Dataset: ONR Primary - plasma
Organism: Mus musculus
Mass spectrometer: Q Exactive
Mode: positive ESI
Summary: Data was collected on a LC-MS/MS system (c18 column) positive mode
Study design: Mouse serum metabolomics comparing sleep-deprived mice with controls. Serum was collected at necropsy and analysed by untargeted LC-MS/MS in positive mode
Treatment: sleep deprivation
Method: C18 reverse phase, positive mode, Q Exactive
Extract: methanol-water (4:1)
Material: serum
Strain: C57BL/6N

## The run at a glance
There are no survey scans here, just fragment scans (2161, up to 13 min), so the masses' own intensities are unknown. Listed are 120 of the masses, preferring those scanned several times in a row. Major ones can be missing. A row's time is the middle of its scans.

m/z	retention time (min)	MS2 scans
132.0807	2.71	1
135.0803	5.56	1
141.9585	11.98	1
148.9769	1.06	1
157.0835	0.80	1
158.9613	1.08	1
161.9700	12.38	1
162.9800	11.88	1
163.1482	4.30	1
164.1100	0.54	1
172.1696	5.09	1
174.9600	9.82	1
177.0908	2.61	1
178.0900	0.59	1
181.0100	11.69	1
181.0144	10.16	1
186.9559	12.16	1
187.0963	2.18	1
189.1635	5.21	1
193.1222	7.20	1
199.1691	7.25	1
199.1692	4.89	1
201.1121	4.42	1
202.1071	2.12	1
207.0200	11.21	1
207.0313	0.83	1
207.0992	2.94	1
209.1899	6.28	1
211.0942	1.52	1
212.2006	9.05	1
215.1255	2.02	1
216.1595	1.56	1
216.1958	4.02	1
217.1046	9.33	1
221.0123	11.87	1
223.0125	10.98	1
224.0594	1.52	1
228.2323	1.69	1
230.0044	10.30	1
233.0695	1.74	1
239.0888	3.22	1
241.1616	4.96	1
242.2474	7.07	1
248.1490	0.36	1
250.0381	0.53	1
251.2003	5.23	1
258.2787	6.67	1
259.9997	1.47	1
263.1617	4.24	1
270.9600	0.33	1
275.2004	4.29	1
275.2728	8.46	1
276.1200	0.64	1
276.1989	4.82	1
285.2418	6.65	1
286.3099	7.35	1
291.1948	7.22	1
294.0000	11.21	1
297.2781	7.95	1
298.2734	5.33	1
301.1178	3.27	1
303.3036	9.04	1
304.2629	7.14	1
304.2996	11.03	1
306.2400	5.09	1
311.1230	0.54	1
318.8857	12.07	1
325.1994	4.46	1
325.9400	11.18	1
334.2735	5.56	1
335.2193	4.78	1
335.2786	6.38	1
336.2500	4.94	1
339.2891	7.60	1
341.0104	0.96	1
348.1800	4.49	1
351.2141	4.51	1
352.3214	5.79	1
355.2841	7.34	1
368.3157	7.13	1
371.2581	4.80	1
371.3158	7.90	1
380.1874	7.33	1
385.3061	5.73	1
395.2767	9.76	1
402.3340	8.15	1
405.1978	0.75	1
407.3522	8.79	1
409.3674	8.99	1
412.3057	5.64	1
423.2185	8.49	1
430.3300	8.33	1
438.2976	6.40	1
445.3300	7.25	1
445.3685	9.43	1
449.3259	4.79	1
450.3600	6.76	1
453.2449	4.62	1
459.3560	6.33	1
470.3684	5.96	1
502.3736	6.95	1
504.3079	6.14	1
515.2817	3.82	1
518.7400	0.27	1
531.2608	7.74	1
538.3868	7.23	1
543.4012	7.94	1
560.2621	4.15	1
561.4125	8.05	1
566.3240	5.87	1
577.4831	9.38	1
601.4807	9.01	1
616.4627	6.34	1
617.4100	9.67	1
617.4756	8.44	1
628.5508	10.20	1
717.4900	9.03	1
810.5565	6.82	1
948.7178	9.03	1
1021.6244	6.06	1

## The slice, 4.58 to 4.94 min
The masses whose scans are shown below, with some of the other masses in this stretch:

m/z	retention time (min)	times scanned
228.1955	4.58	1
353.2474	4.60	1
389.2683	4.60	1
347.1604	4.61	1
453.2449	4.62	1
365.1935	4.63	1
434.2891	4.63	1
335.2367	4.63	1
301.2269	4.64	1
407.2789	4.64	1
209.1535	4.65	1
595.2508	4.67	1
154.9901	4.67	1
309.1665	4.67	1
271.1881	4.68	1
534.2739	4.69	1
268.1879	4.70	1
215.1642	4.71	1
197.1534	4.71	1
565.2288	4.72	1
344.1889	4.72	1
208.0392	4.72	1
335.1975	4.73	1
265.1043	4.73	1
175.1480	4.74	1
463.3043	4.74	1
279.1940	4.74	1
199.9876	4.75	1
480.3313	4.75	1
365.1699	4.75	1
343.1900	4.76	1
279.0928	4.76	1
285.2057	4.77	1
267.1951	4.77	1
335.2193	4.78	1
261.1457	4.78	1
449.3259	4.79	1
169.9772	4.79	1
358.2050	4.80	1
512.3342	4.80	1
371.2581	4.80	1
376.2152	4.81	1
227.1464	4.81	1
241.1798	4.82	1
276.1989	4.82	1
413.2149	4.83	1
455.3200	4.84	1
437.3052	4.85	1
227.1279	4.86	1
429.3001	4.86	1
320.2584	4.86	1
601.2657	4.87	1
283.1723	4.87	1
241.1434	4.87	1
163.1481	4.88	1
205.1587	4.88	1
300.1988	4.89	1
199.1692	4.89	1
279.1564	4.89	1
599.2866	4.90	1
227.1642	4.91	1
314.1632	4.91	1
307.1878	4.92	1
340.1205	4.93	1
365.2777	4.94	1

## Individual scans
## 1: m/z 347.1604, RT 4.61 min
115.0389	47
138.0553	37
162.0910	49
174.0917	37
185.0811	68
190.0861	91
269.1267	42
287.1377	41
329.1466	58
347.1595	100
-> Best ion formula, uncertain: C18H23N2O5+.
Chance of each structure for C18H22N2O5 [M+H]+:
  CCOC(=O)n1cc(CCNC(C)=O)c2cc(OC)c(C(C)=O)cc21, p=10%
  not listed, p=90%
Assigned peaks:
  347.1595 C18H23N2O5+ precursor
  269.1267 C13H19NO5+•
  190.0861 C11H12NO2+
  185.0811 C9H13O4+
  174.0917 C11H12NO+
  162.0910 C10H12NO+
  138.0553 C7H8NO2+
  115.0389 C5H7O3+

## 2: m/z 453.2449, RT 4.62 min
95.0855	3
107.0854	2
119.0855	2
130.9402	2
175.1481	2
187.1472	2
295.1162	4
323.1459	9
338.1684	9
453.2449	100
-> Fragments with one fitting formula: 119.0855 C9H11+, 107.0854 C8H11+, 95.0855 C7H11+.

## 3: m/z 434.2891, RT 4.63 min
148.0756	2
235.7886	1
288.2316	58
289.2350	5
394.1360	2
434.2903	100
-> Best ion formula, uncertain: C25H40NO5+.
Assigned peaks:
  434.2903 C25H40NO5+ precursor
  288.2316 C19H30NO+

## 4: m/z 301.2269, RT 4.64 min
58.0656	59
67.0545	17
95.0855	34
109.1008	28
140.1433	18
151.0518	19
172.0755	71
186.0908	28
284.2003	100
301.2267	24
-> The ion is C19H29N2O+. A better scan would help confirm this.
Assigned peaks:
  301.2267 C19H29N2O+ precursor
  284.2003 C19H26NO+ loss of NH3
  186.0908 C12H12NO+
  172.0755 C11H10NO+
  140.1433 C9H18N+
  109.1008 C8H13+
  95.0855 C7H11+
  67.0545 C5H7+
  58.0656 C3H8N+

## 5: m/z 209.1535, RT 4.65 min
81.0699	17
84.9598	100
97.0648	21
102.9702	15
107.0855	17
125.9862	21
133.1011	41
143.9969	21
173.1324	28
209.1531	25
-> The ion is C13H21O2+.
Assigned peaks:
  209.1531 C13H21O2+ precursor
  173.1324 C13H17+ loss of 2 H2O
  133.1011 C10H13+ loss of C3H8O2
  107.0855 C8H11+
  97.0648 C6H9O+
  81.0699 C6H9+

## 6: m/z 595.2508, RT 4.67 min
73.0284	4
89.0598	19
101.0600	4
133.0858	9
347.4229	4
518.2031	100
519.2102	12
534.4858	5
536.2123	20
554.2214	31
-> Fragments with one fitting formula: 133.0858 C6H13O3+, 89.0598 C4H9O2+.

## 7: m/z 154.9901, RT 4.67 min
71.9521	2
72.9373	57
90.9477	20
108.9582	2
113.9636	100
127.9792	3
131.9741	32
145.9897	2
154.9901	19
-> Likely inorganic or metal-containing ion.

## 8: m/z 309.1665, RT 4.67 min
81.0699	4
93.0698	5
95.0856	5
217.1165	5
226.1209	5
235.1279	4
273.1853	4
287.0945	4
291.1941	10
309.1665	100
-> Best ion formula, uncertain: C15H26NaO5+. This ion alone may not settle the call.
Assigned peaks:
  309.1665 C15H26NaO5+ precursor
  226.1209 C12H18O4+•
  95.0856 C7H11+
  93.0698 C7H9+
  81.0699 C6H9+

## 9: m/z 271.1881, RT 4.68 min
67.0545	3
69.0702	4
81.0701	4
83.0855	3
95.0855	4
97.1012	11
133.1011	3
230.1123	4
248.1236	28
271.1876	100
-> Best ion formula, uncertain: C13H28NaO4+. This ion alone may not settle the call.

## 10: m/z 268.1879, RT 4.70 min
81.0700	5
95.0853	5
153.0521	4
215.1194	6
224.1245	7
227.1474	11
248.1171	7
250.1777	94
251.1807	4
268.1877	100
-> Precursor loses H2O to 250.1777. Candidate ion formulas, none certain: C13H27NNaO3+, score 0.16.

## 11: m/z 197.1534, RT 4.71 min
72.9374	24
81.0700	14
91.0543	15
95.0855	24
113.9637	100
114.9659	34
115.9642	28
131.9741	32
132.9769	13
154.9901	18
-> Likely inorganic or metal-containing ion.

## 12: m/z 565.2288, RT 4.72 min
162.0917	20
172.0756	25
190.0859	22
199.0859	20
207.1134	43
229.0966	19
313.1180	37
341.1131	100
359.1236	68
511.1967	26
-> Precursor loses 3 H2O to 511.1967.

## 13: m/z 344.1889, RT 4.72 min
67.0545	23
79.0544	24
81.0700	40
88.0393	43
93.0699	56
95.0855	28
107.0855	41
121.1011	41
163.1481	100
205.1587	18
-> Likely formula C17H29NO4S ([M+H]+, ion C17H30NO4S+).
Assigned peaks:
  205.1587 C14H21O+
  163.1481 C12H19+
  121.1011 C9H13+
  107.0855 C8H11+
  95.0855 C7H11+
  93.0699 C7H9+
  88.0393 C3H6NO2+
  81.0700 C6H9+
  79.0544 C6H7+
  67.0545 C5H7+

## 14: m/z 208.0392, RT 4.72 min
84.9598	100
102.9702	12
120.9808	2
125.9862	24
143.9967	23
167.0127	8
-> Reads as calcium adduct ion (CaC7H10N3O2+).

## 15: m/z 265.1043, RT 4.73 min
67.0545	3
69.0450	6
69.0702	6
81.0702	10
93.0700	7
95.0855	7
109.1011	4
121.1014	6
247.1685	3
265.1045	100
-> Best ion formula, uncertain: C12H18NaO5+.
Assigned peaks:
  265.1045 C12H18NaO5+ precursor
  121.1014 C9H13+
  109.1011 C8H13+
  95.0855 C7H11+
  93.0700 C7H9+
  81.0702 C6H9+
  69.0702 C5H9+
  67.0545 C5H7+

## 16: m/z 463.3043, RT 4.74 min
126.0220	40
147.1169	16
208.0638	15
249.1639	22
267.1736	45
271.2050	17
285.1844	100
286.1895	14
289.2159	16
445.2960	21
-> Best ion formula, uncertain: C27H43O6+. Likely class: Steroids and steroid derivatives.
Assigned peaks:
  445.2960 C27H41O5+ loss of H2O
  289.2159 C19H29O2+
  285.1844 C19H25O2+
  271.2050 C19H27O+
  249.1639 C19H21+
  147.1169 C11H15+

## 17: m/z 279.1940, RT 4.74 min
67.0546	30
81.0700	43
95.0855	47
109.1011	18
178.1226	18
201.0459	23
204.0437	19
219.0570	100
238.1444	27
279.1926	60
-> Fragments with one fitting formula: 109.1011 C8H13+, 95.0855 C7H11+, 81.0700 C6H9+, 67.0546 C5H7+.

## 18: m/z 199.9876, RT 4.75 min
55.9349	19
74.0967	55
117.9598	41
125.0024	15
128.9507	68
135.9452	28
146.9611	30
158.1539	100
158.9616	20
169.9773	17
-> Likely inorganic or metal-containing ion.

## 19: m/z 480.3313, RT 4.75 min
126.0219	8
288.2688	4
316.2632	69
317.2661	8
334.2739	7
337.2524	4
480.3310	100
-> Best ion formula, uncertain: C27H46NO6+. A better scan would help confirm this.
Assigned peaks:
  480.3310 C27H46NO6+ precursor
  337.2524 C24H33O+
  334.2739 C21H36NO2+
  316.2632 C21H34NO+
  288.2688 C20H34N+

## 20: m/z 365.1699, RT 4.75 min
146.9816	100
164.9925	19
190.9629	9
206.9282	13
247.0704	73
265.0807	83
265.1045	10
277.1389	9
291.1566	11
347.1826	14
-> Candidate ion formulas, none certain: C14H31NaO7P+, score 0.68. The first would be C14H31O7P as [M+Na]+. Assuming C14H31NaO7P+: fragment formulas: 265.0807 C8H19NaO6P+, 247.0704 C8H17NaO5P+, 164.9925 C2H7NaO5P+, 146.9816 C2H5NaO4P+.

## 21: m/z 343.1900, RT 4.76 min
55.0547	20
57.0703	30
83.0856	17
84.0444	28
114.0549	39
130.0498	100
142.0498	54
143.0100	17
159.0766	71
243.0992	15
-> Fragments with one fitting formula: 142.0498 C6H8NO3+, 130.0498 C5H8NO3+, 114.0549 C5H8NO2+, 84.0444 C4H6NO+, 83.0856 C6H11+, 57.0703 C4H9+, 55.0547 C4H7+.

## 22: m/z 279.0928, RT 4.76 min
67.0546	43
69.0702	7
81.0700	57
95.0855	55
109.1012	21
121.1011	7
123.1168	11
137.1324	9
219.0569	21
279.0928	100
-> The ion is C18H16OP+.

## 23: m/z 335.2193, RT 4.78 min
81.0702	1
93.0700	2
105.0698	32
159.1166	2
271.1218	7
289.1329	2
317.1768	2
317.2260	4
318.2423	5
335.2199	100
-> Likely formula C18H32O4 ([M+Na]+, ion C18H32NaO4+). This ion alone may not settle the call.
Assigned peaks:
  335.2199 C18H32NaO4+ precursor
  159.1166 C12H15+
  105.0698 C8H9+
  93.0700 C7H9+
  81.0702 C6H9+

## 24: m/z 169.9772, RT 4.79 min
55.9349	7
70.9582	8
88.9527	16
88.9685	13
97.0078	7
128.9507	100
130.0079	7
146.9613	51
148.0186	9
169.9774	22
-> Likely inorganic or metal-containing ion.

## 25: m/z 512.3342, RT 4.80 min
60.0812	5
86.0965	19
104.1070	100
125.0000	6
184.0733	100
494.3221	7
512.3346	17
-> A weak lead: LPC 16:0;O, C24H50NO8P, [M+H]+.
Assigned peaks:
  512.3346 C24H51NO8P+ precursor
  184.0733 C5H15NO4P+
  125.0000 C2H6O4P+
  104.1070 C5H14NO+
  86.0965 C5H12N+
  60.0812 C3H10N+

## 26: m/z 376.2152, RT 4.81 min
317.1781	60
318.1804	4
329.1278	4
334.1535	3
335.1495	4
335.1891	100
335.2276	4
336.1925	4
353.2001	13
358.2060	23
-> Precursor loses H2O to 358.2060. Candidate ion formulas, none certain: C18H34NO5S+, score 0.67. The first would be C18H33NO5S as [M+H]+. Assuming C18H34NO5S+: fragments: 358.2060 C18H32NO4S+, 335.1891 C16H31O5S+, 317.1781 C16H29O4S+.

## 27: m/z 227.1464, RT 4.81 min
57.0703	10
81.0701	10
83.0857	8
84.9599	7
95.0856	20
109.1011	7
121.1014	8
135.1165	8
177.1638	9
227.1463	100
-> Best ion formula, uncertain: C13H23OS+.
Assigned peaks:
  227.1463 C13H23OS+ precursor
  177.1638 C13H21+ loss of H2OS
  135.1165 C10H15+ loss of C3H8OS
  121.1014 C9H13+
  109.1011 C8H13+
  95.0856 C7H11+
  83.0857 C6H11+
  81.0701 C6H9+
  57.0703 C4H9+

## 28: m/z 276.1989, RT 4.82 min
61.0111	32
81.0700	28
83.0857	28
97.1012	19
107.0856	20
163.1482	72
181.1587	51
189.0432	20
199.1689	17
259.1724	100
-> Precursor loses NH3 to 259.1724. Candidate ion formulas, none certain: C14H30NO2S+, score 0.87. The first would be C14H29NO2S as [M+H]+. Assuming C14H30NO2S+: assigned ions: 259.1724 C14H27O2S+, 199.1689 C12H23O2+, 181.1587 C12H21O+, 163.1482 C12H19+, 107.0856 C8H11+, 97.1012 C7H13+, 83.0857 C6H11+, 81.0700 C6H9+, 61.0111 C2H5S+.

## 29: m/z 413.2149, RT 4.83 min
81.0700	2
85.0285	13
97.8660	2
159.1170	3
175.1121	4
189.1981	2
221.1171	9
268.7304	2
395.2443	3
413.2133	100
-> Fragments with one fitting formula: 159.1170 C12H15+, 85.0285 C4H5O2+, 81.0700 C6H9+. Candidate ion formulas, none certain: C19H34NaO8+, score 0.18.

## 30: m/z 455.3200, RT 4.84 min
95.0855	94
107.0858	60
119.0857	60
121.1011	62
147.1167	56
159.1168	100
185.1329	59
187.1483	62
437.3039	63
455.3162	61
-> Fragments with one fitting formula: 159.1168 C12H15+, 147.1167 C11H15+, 121.1011 C9H13+, 119.0857 C9H11+, 107.0858 C8H11+, 95.0855 C7H11+.

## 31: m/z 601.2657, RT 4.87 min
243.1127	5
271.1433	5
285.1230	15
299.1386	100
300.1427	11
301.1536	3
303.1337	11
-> The ion is C33H37N4O7+.
Assigned peaks:
  303.1337 C16H19N2O4+
  299.1386 C17H19N2O3+
  285.1230 C16H17N2O3+
  271.1433 C16H19N2O2+
  243.1127 C14H15N2O2+

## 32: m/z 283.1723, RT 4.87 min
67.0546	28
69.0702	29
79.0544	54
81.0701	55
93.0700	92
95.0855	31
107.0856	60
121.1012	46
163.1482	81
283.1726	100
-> The ion is C16H27O2S+. This ion alone may not settle the call.
Assigned peaks:
  283.1726 C16H27O2S+ precursor
  163.1482 C12H19+
  121.1012 C9H13+
  107.0856 C8H11+
  95.0855 C7H11+
  93.0700 C7H9+
  81.0701 C6H9+
  79.0544 C6H7+
  69.0702 C5H9+
  67.0546 C5H7+

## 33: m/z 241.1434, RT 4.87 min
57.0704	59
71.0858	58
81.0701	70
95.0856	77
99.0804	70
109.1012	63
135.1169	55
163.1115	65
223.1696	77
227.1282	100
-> Best ion formula, uncertain: C13H21O4+.
Assigned peaks:
  227.1282 C12H19O4+ loss of CH2
  163.1115 C11H15O+ loss of C2H6O3
  135.1169 C10H15+
  109.1012 C8H13+
  99.0804 C6H11O+
  95.0856 C7H11+
  81.0701 C6H9+
  71.0858 C5H11+
  57.0704 C4H9+

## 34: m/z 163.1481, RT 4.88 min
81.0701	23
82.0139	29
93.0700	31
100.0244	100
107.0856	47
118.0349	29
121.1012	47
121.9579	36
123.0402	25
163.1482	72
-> The ion is C12H19+. Possibly formed in the source.

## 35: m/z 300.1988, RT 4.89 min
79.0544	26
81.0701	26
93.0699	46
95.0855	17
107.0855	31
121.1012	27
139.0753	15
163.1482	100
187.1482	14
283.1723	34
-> The ion is C16H30NO2S+.
Assigned peaks:
  283.1723 C16H27O2S+ loss of NH3
  187.1482 C14H19+
  163.1482 C12H19+
  139.0753 C8H11O2+
  121.1012 C9H13+
  107.0855 C8H11+
  95.0855 C7H11+
  93.0699 C7H9+
  81.0701 C6H9+
  79.0544 C6H7+

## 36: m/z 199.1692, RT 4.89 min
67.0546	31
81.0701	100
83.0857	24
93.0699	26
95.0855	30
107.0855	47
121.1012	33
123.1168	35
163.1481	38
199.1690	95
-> The ion is C12H23O2+.
Assigned peaks:
  199.1690 C12H23O2+ precursor
  163.1481 C12H19+ loss of 2 H2O
  123.1168 C9H15+ loss of C3H8O2
  121.1012 C9H13+
  107.0855 C8H11+
  95.0855 C7H11+
  93.0699 C7H9+
  83.0857 C6H11+
  81.0701 C6H9+
  67.0546 C5H7+

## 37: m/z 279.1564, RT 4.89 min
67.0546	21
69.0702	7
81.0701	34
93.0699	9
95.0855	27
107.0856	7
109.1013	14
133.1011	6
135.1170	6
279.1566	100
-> Best ion formula, uncertain: C14H24NaO4+.
Assigned peaks:
  279.1566 C14H24NaO4+ precursor
  135.1170 C10H15+
  133.1011 C10H13+
  109.1013 C8H13+
  107.0856 C8H11+
  95.0855 C7H11+
  93.0699 C7H9+
  81.0701 C6H9+
  69.0702 C5H9+
  67.0546 C5H7+

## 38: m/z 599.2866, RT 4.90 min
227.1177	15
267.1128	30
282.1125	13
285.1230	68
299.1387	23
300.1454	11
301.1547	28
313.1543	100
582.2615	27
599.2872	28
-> Tentatively C=CC1=C(C)C(=Cc2[nH]c(Cc3[nH]c(C=C4NC(=O)C(C)=C4C=C)c(C)c3CCC(=O)O)c(CCC(=O)OC)c2C)NC1=O or a related isomer (C34H38N4O6, [M+H]+). Likely class: Tetrapyrroles and derivatives.
Chance of each structure for C34H38N4O6 [M+H]+:
  C=CC1=C(C)C(=Cc2[nH]c(Cc3[nH]c(C=C4NC(=O)C(C)=C4C=C)c(C)c3CCC(=O)O)c(CCC(=O)OC)c2C)NC1=O, p=13%
  C=CC1=C(C)C(=O)NC1=Cc1[nH]c(Cc2[nH]c(C=C3NC(=O)C(C)=C3C=C)c(C)c2CCC(=O)OC)c(CCC(=O)O)c1C, p=4%
  not listed, p=83%
Assigned peaks:
  599.2872 C34H39N4O6+ precursor
  582.2615 C34H36N3O6+ loss of NH3
  313.1543 C18H21N2O3+
  301.1547 C17H21N2O3+
  299.1387 C17H19N2O3+
  285.1230 C16H17N2O3+
  282.1125 C17H16NO3+
  267.1128 C16H15N2O2+
  227.1177 C14H15N2O+

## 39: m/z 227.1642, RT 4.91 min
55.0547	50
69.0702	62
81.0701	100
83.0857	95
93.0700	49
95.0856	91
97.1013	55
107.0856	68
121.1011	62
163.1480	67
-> Likely formula C13H22O3 ([M+H]+, ion C13H23O3+).
Assigned peaks:
  163.1480 C12H19+ loss of CH2O2 + H2O
  121.1011 C9H13+
  107.0856 C8H11+
  97.1013 C7H13+
  95.0856 C7H11+
  93.0700 C7H9+
  83.0857 C6H11+
  81.0701 C6H9+
  69.0702 C5H9+
  55.0547 C4H7+

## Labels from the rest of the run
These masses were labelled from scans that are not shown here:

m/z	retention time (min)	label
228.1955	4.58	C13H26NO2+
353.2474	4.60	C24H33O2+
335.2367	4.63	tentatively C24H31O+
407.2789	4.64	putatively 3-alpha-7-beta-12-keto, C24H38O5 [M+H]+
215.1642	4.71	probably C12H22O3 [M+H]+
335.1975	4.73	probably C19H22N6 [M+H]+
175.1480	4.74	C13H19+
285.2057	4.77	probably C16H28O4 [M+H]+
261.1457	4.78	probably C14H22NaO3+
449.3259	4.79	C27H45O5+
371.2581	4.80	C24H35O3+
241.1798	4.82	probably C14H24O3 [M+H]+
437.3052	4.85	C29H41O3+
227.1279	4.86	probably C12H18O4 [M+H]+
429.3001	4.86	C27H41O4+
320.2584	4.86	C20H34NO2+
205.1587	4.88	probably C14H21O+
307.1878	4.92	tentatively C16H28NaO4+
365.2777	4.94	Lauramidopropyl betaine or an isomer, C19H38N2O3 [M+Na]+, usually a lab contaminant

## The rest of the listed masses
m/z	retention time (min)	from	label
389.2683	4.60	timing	probably [M+H-H2O]+ of the molecule that gives 407.2789 (putatively 3-alpha-7-beta-12-keto)
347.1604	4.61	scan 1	tentatively C18H23N2O5+
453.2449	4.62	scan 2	unknown
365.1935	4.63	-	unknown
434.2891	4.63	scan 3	tentatively C25H40NO5+
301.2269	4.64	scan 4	probably C19H29N2O+
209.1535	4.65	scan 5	C13H21O2+
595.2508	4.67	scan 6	unknown
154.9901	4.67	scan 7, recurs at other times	probably an inorganic or metal-containing ion (perhaps background, or a peak's tail)
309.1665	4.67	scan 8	tentatively C15H26NaO5+
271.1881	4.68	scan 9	tentatively C13H28NaO4+
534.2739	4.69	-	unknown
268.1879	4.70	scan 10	unknown
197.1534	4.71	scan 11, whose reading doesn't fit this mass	unknown
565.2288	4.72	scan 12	unknown
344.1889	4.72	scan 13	probably C17H29NO4S [M+H]+
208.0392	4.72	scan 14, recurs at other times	probably a calcium adduct ion (perhaps background, or a peak's tail)
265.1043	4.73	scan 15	tentatively C12H18NaO5+
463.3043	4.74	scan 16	tentatively C27H43O6+
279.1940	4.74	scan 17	unknown
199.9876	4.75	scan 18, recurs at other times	probably an inorganic or metal-containing ion (perhaps background, or a peak's tail)
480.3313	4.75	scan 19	tentatively C27H46NO6+
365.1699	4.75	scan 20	unknown
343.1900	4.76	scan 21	unknown
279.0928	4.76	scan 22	probably C18H16OP+
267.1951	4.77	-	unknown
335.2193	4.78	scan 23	probably C18H32O4 [M+Na]+
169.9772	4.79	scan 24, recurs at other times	probably an inorganic or metal-containing ion (perhaps background, or a peak's tail)
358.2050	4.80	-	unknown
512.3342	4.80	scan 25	tentatively LPC 16:0;O, C24H50NO8P [M+H]+
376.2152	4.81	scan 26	unknown
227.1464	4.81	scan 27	tentatively C13H23OS+
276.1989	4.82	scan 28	unknown
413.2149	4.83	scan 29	unknown
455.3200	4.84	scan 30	unknown
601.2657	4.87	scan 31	C33H37N4O7+
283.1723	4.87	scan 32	probably C16H27O2S+
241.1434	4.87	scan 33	tentatively C13H21O4+
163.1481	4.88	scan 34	probably C12H19+
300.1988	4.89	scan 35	C16H30NO2S+
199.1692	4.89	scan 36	C12H23O2+
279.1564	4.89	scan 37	tentatively C14H24NaO4+
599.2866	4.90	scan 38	tentatively C=CC1=C(C)C(=Cc2[nH]c(Cc3[nH]c(C=C4NC(=O)C(C)=C4C=C)c(C)c3CCC(=O)O)c(CCC(=O)OC)c2C)NC1=O or an isomer, C34H38N4O6 [M+H]+
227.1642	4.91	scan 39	probably C13H22O3 [M+H]+
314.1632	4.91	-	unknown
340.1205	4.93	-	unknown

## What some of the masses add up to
- At 4.64 min, 2 masses probably come from one molecule, putatively 3-alpha-7-beta-12-keto (C24H38O5): 407.2789 [M+H]+ and 389.2683 [M+H-H2O]+.